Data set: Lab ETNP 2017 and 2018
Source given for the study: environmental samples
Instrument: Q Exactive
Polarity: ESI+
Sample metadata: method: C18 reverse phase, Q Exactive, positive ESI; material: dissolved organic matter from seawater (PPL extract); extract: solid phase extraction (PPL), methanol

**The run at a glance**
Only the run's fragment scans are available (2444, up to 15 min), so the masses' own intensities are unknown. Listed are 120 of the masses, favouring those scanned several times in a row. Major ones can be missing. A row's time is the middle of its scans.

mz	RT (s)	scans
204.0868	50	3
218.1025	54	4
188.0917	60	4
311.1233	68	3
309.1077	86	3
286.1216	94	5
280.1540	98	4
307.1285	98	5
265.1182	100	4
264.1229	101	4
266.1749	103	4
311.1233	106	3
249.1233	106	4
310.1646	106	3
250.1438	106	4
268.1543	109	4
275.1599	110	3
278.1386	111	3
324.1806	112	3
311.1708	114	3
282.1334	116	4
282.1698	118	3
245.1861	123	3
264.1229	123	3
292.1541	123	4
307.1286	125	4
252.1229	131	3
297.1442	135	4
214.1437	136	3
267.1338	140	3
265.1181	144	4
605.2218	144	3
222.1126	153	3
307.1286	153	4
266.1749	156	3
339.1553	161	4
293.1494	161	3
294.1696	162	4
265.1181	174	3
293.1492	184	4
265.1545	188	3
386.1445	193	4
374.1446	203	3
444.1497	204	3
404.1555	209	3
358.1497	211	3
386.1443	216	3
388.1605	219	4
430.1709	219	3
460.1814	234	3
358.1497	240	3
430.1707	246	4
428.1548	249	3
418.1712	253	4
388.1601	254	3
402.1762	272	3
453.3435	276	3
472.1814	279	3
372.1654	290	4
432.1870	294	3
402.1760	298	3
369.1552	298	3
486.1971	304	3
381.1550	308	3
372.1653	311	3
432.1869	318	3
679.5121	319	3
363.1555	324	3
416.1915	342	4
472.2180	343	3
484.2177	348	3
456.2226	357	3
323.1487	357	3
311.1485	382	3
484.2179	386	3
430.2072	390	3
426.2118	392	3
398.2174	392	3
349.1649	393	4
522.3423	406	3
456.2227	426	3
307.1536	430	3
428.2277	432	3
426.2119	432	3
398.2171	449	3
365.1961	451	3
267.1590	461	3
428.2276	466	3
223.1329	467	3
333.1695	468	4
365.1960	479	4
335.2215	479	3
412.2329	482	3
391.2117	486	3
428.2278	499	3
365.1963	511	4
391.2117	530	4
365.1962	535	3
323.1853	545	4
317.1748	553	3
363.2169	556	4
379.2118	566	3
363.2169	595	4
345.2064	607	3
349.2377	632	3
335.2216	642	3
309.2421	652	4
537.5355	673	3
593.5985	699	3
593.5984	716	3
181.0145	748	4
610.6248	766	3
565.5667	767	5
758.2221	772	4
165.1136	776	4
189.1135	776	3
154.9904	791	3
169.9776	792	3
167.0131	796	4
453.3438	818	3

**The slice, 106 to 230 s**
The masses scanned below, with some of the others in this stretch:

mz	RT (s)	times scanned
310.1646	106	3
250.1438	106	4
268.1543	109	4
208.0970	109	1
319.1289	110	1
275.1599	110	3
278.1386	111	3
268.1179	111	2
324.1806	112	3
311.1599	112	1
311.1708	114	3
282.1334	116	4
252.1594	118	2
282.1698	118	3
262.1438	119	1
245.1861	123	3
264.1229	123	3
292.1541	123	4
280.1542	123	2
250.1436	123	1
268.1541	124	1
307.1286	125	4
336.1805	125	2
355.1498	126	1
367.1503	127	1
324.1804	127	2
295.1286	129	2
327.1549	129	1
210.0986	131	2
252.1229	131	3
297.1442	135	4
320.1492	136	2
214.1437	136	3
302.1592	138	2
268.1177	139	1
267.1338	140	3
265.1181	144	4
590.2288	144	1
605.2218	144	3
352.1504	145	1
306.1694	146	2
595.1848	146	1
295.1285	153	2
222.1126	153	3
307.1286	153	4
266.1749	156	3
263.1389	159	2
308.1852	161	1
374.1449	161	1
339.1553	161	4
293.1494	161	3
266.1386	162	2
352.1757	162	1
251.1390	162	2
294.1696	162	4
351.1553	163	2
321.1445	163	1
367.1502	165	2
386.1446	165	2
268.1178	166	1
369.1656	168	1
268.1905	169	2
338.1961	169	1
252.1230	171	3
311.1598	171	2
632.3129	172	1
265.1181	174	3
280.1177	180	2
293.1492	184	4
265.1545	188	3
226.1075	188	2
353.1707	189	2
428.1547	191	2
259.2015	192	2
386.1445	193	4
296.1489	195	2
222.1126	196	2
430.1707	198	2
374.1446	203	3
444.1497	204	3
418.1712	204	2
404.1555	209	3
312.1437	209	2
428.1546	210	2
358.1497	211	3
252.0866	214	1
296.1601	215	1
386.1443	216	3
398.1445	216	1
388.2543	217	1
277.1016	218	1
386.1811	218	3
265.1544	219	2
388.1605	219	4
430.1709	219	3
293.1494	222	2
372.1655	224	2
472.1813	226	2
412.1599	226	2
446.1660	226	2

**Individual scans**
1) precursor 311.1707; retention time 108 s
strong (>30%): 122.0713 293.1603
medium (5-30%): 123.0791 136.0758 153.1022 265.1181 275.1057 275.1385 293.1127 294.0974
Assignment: Precursor loses H2O to 293.1603. Candidate ion formulas, none certain: C14H23N4O4+, score 0.68. Top candidate: [M+H]+ of C14H22N4O4. Assuming C14H23N4O4+: assigned product ions: 293.1603 C14H21N4O3+, 265.1181 C13H17N2O4+, 153.1022 C8H13N2O+, 136.0758 C8H10NO+, 122.0713 C6H8N3+.

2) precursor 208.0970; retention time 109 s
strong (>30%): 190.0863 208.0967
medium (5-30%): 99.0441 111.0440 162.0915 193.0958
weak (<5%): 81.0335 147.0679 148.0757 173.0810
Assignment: Likely formula C11H13NO3 ([M+H]+, ion C11H14NO3+).
Peak assignments: 208.0967 C11H14NO3+ (precursor); 190.0863 C11H12NO2+ (loss of H2O); 162.0915 C10H12NO+ (loss of CH2O2); 148.0757 C9H10NO+ (loss of C2H4O2); 111.0440 C6H7O2+ (loss of C5H7NO); 99.0441 C5H7O2+ (loss of C6H7NO); 81.0335 C5H5O+ (loss of C6H9NO2)

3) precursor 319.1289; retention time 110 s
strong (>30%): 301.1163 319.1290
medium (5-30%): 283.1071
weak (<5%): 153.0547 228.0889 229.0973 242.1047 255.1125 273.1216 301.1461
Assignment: Likely formula C16H18N2O5 ([M+H]+, ion C16H19N2O5+).

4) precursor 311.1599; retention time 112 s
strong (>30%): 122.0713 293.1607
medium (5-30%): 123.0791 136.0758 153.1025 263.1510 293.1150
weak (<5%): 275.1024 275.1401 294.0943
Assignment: Reads as metal adduct ion.

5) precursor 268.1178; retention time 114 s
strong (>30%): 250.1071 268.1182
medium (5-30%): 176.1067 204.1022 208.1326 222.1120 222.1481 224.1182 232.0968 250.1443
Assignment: Likely formula C13H17NO5 ([M+H]+, ion C13H18NO5+).
Peak assignments: 268.1182 C13H18NO5+ (precursor); 250.1071 C13H16NO4+ (loss of H2O); 232.0968 C13H14NO3+ (loss of 2 H2O); 222.1120 C12H16NO3+ (loss of CH2O2); 204.1022 C12H14NO2+ (loss of CH2O2 + H2O); 176.1067 C11H14NO+ (loss of C2H4O4)

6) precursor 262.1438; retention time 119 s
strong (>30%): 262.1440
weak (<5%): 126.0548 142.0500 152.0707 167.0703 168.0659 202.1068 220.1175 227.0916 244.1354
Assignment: Tentative composition C15H20NO3+.
Peak assignments: 262.1440 C15H20NO3+ (precursor); 168.0659 C8H10NO3+ (loss of C7H10); 167.0703 C9H11O3+ (loss of C6H9N); 152.0707 C8H10NO2+ (loss of C7H10O); 142.0500 C6H8NO3+ (loss of C9H12); 126.0548 C6H8NO2+ (loss of C9H12O)

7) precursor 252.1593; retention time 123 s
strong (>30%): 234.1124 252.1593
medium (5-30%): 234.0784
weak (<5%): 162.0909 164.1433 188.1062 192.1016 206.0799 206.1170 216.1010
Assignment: Tentative composition C14H22NO3+. The call may need more than this one scan.

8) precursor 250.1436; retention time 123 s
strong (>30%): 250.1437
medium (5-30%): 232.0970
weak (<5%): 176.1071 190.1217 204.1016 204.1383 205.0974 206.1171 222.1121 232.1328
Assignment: Ion formula C14H20NO3+; adduct and structure open.

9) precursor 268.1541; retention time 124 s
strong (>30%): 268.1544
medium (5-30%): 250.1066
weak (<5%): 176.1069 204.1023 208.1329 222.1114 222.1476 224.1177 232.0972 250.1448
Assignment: Ion formula C14H22NO4+; adduct and structure open.

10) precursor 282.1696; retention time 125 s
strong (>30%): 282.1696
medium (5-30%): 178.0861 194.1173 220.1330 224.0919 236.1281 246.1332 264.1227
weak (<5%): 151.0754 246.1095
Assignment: Likely formula C15H23NO4 ([M+H]+, ion C15H24NO4+).
Peak assignments: 282.1696 C15H24NO4+ (precursor); 236.1281 C13H18NO3+ (loss of C2H6O); 224.0919 C11H14NO4+ (loss of C4H10); 220.1330 C13H18NO2+ (loss of C2H6O2); 194.1173 C11H16NO2+ (loss of C4H8O2); 178.0861 C10H12NO2+ (loss of C5H12O2); 151.0754 C9H11O2+ (loss of C6H13NO2)

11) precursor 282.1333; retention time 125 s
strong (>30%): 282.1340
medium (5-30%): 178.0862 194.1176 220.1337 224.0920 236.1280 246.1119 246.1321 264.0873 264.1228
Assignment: [M+H]+ of C14H19NO5; a weak lead is CC(=O)CC(C)NC(Cc1ccc(O)c(O)c1)C(=O)O or something close to it.
Peak assignments: 282.1340 C14H20NO5+ (precursor); 264.1228 C14H18NO4+ (loss of H2O); 246.1119 C14H16NO3+ (loss of 2 H2O); 236.1280 C13H18NO3+ (loss of CH2O2); 224.0920 C11H14NO4+ (loss of C3H6O); 220.1337 C13H18NO2+ (loss of CH2O3); 194.1176 C11H16NO2+ (loss of C3H4O3); 178.0862 C10H12NO2+ (loss of C4H8O3)
Structure candidates for C14H19NO5 [M+H]+, most likely first: 0.24 CC(=O)CC(C)NC(Cc1ccc(O)c(O)c1)C(=O)O; 0.76 not listed

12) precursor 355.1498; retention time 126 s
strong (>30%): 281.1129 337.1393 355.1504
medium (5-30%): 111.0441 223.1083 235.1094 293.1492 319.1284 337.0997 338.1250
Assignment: Likely formula C16H22N2O7 ([M+H]+, ion C16H23N2O7+).
Peak assignments: 355.1504 C16H23N2O7+ (precursor); 337.1393 C16H21N2O6+ (loss of H2O); 319.1284 C16H19N2O5+ (loss of 2 H2O); 293.1492 C15H21N2O4+ (loss of CH2O3); 281.1129 C13H17N2O5+ (loss of C3H6O2); 223.1083 C11H15N2O3+ (loss of C5H8O4); 111.0441 C6H7O2+

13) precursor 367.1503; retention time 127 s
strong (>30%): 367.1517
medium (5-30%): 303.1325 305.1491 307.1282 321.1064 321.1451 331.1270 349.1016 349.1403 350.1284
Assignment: Tentative composition C17H23N2O7+. This scan alone may not settle the call.
Peak assignments: 367.1517 C17H23N2O7+ (precursor); 349.1403 C17H21N2O6+ (loss of H2O); 321.1451 C16H21N2O5+ (loss of CH2O2); 307.1282 C15H19N2O5+ (loss of C2H4O2); 305.1491 C16H21N2O4+ (loss of CH2O3); 303.1325 C13H21NO7+•

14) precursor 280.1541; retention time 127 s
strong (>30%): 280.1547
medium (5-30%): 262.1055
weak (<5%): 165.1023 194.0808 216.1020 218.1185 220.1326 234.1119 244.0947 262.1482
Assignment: Tentative composition C15H22NO4+.

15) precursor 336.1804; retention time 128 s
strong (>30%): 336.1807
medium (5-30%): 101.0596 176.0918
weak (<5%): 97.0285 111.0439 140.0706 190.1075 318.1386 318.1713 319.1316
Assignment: Tentative composition C18H26NO5+. This scan alone may not settle the call.
Peak assignments: 336.1807 C18H26NO5+ (precursor); 318.1713 C18H24NO4+ (loss of H2O); 190.1075 C8H16NO4+ (loss of C10H10O); 176.0918 C7H14NO4+ (loss of C11H12O); 140.0706 C7H10NO2+ (loss of C11H16O3); 111.0439 C6H7O2+; 101.0596 C5H9O2+; 97.0285 C5H5O2+

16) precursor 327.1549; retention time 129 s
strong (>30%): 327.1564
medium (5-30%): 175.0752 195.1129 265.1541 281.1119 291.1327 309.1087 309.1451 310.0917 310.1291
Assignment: Tentative composition C15H23N2O6+.
Peak assignments: 327.1564 C15H23N2O6+ (precursor); 310.1291 C15H20NO6+ (loss of NH3); 309.1451 C15H21N2O5+ (loss of H2O); 265.1541 C14H21N2O3+ (loss of CH2O3); 195.1129 C10H15N2O2+ (loss of C5H8O4); 175.0752 C11H11O2+ (loss of C4H12N2O4)

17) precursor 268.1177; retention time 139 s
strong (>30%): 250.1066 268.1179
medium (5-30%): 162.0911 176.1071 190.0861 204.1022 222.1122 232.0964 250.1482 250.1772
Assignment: Likely formula C13H17NO5 ([M+H]+, ion C13H18NO5+).
Peak assignments: 268.1179 C13H18NO5+ (precursor); 250.1066 C13H16NO4+ (loss of H2O); 232.0964 C13H14NO3+ (loss of 2 H2O); 222.1122 C12H16NO3+ (loss of CH2O2); 204.1022 C12H14NO2+ (loss of CH2O2 + H2O); 190.0861 C11H12NO2+ (loss of C2H6O3); 176.1071 C11H14NO+ (loss of C2H4O4); 162.0911 C10H12NO+ (loss of C3H6O4)

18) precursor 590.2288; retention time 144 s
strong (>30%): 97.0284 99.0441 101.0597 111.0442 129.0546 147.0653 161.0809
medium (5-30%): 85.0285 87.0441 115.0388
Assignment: Tentative composition C22H40NO17+.
Peak assignments: 161.0809 C7H13O4+; 147.0653 C6H11O4+; 129.0546 C6H9O3+; 115.0388 C5H7O3+; 111.0442 C6H7O2+; 101.0597 C5H9O2+; 99.0441 C5H7O2+; 97.0284 C5H5O2+; 87.0441 C4H7O2+; 85.0285 C4H5O2+

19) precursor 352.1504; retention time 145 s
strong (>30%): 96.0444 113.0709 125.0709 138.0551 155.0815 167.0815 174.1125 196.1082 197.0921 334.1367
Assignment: Ion formula C16H22N3O6+; adduct and structure open.
Peak assignments: 197.0921 C9H13N2O3+ (loss of C7H9NO3); 196.1082 C9H14N3O2+ (loss of C7H8O4); 174.1125 C8H16NO3+ (loss of C8H6N2O3); 167.0815 C8H11N2O2+ (loss of C8H11NO4); 155.0815 C7H11N2O2+ (loss of C9H11NO4); 138.0551 C7H8NO2+; 125.0709 C6H9N2O+; 113.0709 C5H9N2O+; 96.0444 C5H6NO+

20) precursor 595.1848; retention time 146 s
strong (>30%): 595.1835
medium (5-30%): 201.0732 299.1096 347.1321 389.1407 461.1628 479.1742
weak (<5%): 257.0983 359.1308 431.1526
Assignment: Likely formula C22H36O17 ([M+Na]+, ion C22H36NaO17+).
Peak assignments: 595.1835 C22H36NaO17+ (precursor); 461.1628 C18H30NaO12+ (loss of C4H6O5); 431.1526 C17H28NaO11+ (loss of C5H8O6); 389.1407 C15H26NaO10+; 359.1308 C14H24NaO9+; 347.1321 C13H24NaO9+; 299.1096 C12H20NaO7+; 201.0732 C7H14NaO5+

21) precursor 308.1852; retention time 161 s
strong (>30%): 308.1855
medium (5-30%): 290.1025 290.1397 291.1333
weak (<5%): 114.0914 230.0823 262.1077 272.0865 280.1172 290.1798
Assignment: Fragments with one fitting formula: 114.0914 C6H12NO+.

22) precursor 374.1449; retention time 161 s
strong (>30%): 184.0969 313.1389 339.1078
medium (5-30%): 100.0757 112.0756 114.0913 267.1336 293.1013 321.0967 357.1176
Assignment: Ion formula C16H24NO9+; adduct and structure open.
Peak assignments: 357.1176 C16H21O9+ (loss of NH3); 339.1078 C16H19O8+ (loss of H2O + NH3); 321.0967 C16H17O7+ (loss of 2 H2O + NH3); 293.1013 C15H17O6+; 184.0969 C9H14NO3+ (loss of C7H10O6)

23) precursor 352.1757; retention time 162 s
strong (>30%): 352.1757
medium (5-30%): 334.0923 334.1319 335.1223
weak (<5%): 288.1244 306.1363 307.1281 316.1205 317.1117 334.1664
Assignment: Tentative composition C18H26NO6+. The call may need more than this one scan.

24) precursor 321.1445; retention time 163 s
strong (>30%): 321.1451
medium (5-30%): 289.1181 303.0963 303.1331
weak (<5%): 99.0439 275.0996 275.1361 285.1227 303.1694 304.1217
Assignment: Likely formula C16H20N2O5 ([M+H]+, ion C16H21N2O5+).
Peak assignments: 321.1451 C16H21N2O5+ (precursor); 303.1331 C16H19N2O4+ (loss of H2O); 289.1181 C15H17N2O4+ (loss of CH4O); 285.1227 C16H17N2O3+ (loss of 2 H2O); 99.0439 C5H7O2+

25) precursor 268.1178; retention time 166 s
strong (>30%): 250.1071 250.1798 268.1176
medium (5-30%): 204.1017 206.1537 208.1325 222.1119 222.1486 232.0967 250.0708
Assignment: Likely formula C13H17NO5 ([M+H]+, ion C13H18NO5+).
Peak assignments: 268.1176 C13H18NO5+ (precursor); 250.1071 C13H16NO4+ (loss of H2O); 232.0967 C13H14NO3+ (loss of 2 H2O); 222.1119 C12H16NO3+ (loss of CH2O2); 204.1017 C12H14NO2+ (loss of CH2O2 + H2O)

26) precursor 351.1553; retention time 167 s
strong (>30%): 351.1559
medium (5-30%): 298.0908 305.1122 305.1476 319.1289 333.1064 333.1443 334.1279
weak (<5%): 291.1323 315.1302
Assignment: Tentative composition C17H23N2O6+.
Peak assignments: 351.1559 C17H23N2O6+ (precursor); 334.1279 C17H20NO6+ (loss of NH3); 333.1443 C17H21N2O5+ (loss of H2O); 319.1289 C16H19N2O5+ (loss of CH4O); 305.1122 C15H17N2O5+ (loss of C2H6O)

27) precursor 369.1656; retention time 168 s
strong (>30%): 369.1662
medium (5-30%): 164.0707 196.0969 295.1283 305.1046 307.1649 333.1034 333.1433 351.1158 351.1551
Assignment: Tentative composition C17H25N2O7+.
Peak assignments: 369.1662 C17H25N2O7+ (precursor); 351.1551 C17H23N2O6+ (loss of H2O); 333.1433 C17H21N2O5+ (loss of 2 H2O); 307.1649 C16H23N2O4+ (loss of CH2O3); 295.1283 C14H19N2O5+ (loss of C3H6O2); 196.0969 C10H14NO3+ (loss of C7H11NO4); 164.0707 C9H10NO2+

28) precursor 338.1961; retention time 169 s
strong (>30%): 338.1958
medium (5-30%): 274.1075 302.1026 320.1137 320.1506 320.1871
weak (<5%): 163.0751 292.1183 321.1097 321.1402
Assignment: Ion formula C18H28NO5+; adduct and structure open. Another ion of the same compound would help confirm this.

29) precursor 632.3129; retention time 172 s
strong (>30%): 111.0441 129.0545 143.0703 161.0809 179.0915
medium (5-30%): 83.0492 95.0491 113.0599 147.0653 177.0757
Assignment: Candidate ion formulas, none certain: C26H50NO16+, score 0.63. Assuming C26H50NO16+: fragment formulas: 179.0915 C7H15O5+, 177.0757 C7H13O5+, 161.0809 C7H13O4+, 147.0653 C6H11O4+, 143.0703 C7H11O3+, 129.0545 C6H9O3+, 113.0599 C6H9O2+, 111.0441 C6H7O2+, 95.0491 C6H7O+, 83.0492 C5H7O+.

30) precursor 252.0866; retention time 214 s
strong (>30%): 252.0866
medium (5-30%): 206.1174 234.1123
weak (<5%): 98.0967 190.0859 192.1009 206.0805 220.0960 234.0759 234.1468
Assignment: Precursor loses H2O to 234.0759, CH2O2 to 206.0805. Fragments with one fitting formula: 98.0967 C6H12N+.

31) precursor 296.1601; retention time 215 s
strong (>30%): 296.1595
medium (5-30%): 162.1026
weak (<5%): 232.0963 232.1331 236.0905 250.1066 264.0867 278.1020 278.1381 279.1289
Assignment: Likely formula C14H21N3O4 ([M+H]+, ion C14H22N3O4+). This scan alone may not settle the call.
Peak assignments: 296.1595 C14H22N3O4+ (precursor); 250.1066 C13H16NO4+ (loss of CH6N2); 232.0963 C13H14NO3+; 162.1026 C9H12N3+ (loss of C5H10O4)
Structure candidates for C14H21N3O4 [M+H]+, most likely first: 0.16 Cc1cc2nc(N)n(CC(O)C(O)C(O)CO)c2cc1C (in silico); 0.84 not listed

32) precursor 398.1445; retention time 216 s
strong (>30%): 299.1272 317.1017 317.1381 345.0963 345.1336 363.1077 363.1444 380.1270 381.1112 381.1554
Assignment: Ion formula C18H24NO9+; adduct and structure open.
Peak assignments: 363.1077 C18H19O8+ (loss of H2O + NH3); 345.0963 C18H17O7+ (loss of 2 H2O + NH3); 317.1017 C17H17O6+

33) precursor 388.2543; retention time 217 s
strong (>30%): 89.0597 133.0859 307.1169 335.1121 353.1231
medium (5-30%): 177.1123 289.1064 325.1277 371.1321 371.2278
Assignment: Tentative composition C16H38NO9+. This scan alone may not settle the call. Much of the strong signal is not assigned to this ion.

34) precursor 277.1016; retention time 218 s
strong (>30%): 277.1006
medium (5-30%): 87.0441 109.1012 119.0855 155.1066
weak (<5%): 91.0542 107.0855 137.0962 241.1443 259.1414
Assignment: Tentative composition C14H17N2O2S+.
Peak assignments: 277.1006 C14H17N2O2S+ (precursor); 137.0962 C9H13O+ (loss of C5H4N2OS); 119.0855 C9H11+ (loss of C5H6N2O2S); 109.1012 C8H13+ (loss of C6H4N2O2S); 107.0855 C8H11+ (loss of C6H6N2O2S); 91.0542 C7H7+ (loss of C7H10N2O2S); 87.0441 C4H7O2+ (loss of C10H10N2S)

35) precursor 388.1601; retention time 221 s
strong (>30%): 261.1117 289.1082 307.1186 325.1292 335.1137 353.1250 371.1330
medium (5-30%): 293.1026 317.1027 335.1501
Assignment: Likely formula C17H22O9 ([M+NH4]+, ion C17H26NO9+).
Peak assignments: 371.1330 C17H23O9+ (loss of NH3); 335.1137 C17H19O7+ (loss of 2 H2O + NH3); 325.1292 C16H21O7+ (loss of CH5NO2); 317.1027 C17H17O6+; 307.1186 C16H19O6+; 293.1026 C15H17O6+; 289.1082 C16H17O5+; 261.1117 C15H17O4+

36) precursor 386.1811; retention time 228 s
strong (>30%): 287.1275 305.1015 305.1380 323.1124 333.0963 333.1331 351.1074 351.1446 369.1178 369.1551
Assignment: Precursor loses NH3 to 369.1551, H2O + NH3 to 351.1446.

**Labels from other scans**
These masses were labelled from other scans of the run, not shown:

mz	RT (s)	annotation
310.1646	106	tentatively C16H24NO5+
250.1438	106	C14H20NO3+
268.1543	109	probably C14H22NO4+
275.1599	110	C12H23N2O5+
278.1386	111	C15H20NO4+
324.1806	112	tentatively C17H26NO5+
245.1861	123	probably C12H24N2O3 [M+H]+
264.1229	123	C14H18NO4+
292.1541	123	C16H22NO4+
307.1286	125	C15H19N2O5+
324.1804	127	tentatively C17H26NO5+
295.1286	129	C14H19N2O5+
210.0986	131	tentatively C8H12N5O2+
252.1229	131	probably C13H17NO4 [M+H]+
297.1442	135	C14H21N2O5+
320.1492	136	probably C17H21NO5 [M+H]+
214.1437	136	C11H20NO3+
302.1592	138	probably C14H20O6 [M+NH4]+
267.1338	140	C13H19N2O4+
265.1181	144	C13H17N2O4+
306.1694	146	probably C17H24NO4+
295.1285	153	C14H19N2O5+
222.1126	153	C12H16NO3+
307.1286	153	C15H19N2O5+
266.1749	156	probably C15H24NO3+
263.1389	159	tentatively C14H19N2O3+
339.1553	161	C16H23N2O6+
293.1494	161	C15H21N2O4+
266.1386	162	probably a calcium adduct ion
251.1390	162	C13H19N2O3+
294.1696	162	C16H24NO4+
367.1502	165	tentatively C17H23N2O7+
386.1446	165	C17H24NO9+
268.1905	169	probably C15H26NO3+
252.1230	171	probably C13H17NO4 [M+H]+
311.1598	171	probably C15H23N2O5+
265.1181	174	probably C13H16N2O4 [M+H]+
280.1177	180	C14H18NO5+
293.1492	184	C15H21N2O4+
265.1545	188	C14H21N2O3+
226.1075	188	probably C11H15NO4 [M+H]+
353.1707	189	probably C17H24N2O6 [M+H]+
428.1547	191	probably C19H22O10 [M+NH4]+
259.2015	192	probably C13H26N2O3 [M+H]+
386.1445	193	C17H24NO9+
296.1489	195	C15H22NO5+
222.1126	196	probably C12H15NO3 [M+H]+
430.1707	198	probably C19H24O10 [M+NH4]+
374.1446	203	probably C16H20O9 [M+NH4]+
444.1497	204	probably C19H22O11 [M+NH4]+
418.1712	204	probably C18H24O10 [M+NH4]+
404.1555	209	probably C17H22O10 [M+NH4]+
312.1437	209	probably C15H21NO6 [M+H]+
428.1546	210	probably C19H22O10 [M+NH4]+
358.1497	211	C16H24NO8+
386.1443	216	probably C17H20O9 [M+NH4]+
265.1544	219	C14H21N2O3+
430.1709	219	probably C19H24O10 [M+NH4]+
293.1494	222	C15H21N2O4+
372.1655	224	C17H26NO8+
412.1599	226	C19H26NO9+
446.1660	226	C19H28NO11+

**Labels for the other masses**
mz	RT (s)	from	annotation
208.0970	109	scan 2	probably C11H13NO3 [M+H]+
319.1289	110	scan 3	probably C16H18N2O5 [M+H]+
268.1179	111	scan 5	probably C13H17NO5 [M+H]+
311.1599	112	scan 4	probably a metal adduct ion
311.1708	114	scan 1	unlabelled
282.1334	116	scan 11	tentatively CC(=O)CC(C)NC(Cc1ccc(O)c(O)c1)C(=O)O or an isomer, C14H19NO5 [M+H]+
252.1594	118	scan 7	tentatively C14H22NO3+
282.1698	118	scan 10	probably C15H23NO4 [M+H]+
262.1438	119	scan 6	tentatively C15H20NO3+
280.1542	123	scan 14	tentatively C15H22NO4+
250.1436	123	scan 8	probably C14H20NO3+
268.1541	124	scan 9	probably C14H22NO4+
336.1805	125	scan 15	tentatively C18H26NO5+
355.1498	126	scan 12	probably C16H22N2O7 [M+H]+
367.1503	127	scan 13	tentatively C17H23N2O7+
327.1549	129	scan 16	tentatively C15H23N2O6+
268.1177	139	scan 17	probably C13H17NO5 [M+H]+
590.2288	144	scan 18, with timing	probably [M+NH4]+ of the molecule that gives 595.1848 (C22H36O17)
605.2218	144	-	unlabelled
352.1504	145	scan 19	C16H22N3O6+
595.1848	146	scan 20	probably C22H36O17 [M+Na]+
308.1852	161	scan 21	unlabelled
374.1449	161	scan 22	C16H24NO9+
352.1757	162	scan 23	tentatively C18H26NO6+
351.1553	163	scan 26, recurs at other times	tentatively C17H23N2O6+ (perhaps background, or a peak's tail)
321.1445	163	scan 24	probably C16H20N2O5 [M+H]+
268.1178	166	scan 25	probably C13H17NO5 [M+H]+
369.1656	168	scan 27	tentatively C17H25N2O7+
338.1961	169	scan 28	probably C18H28NO5+
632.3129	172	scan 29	unlabelled
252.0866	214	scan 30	unlabelled
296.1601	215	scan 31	probably C14H21N3O4 [M+H]+
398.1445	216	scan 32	C18H24NO9+
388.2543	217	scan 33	tentatively C16H38NO9+ (the spectrum may be mixed)
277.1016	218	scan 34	tentatively C14H17N2O2S+
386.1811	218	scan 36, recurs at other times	unlabelled (perhaps background, or a peak's tail)
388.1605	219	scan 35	probably C17H22O9 [M+NH4]+
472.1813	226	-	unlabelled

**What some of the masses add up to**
- At 146 s, 2 masses probably come from one molecule, C22H36O17: 595.1848 [M+Na]+ and 590.2288 [M+NH4]+.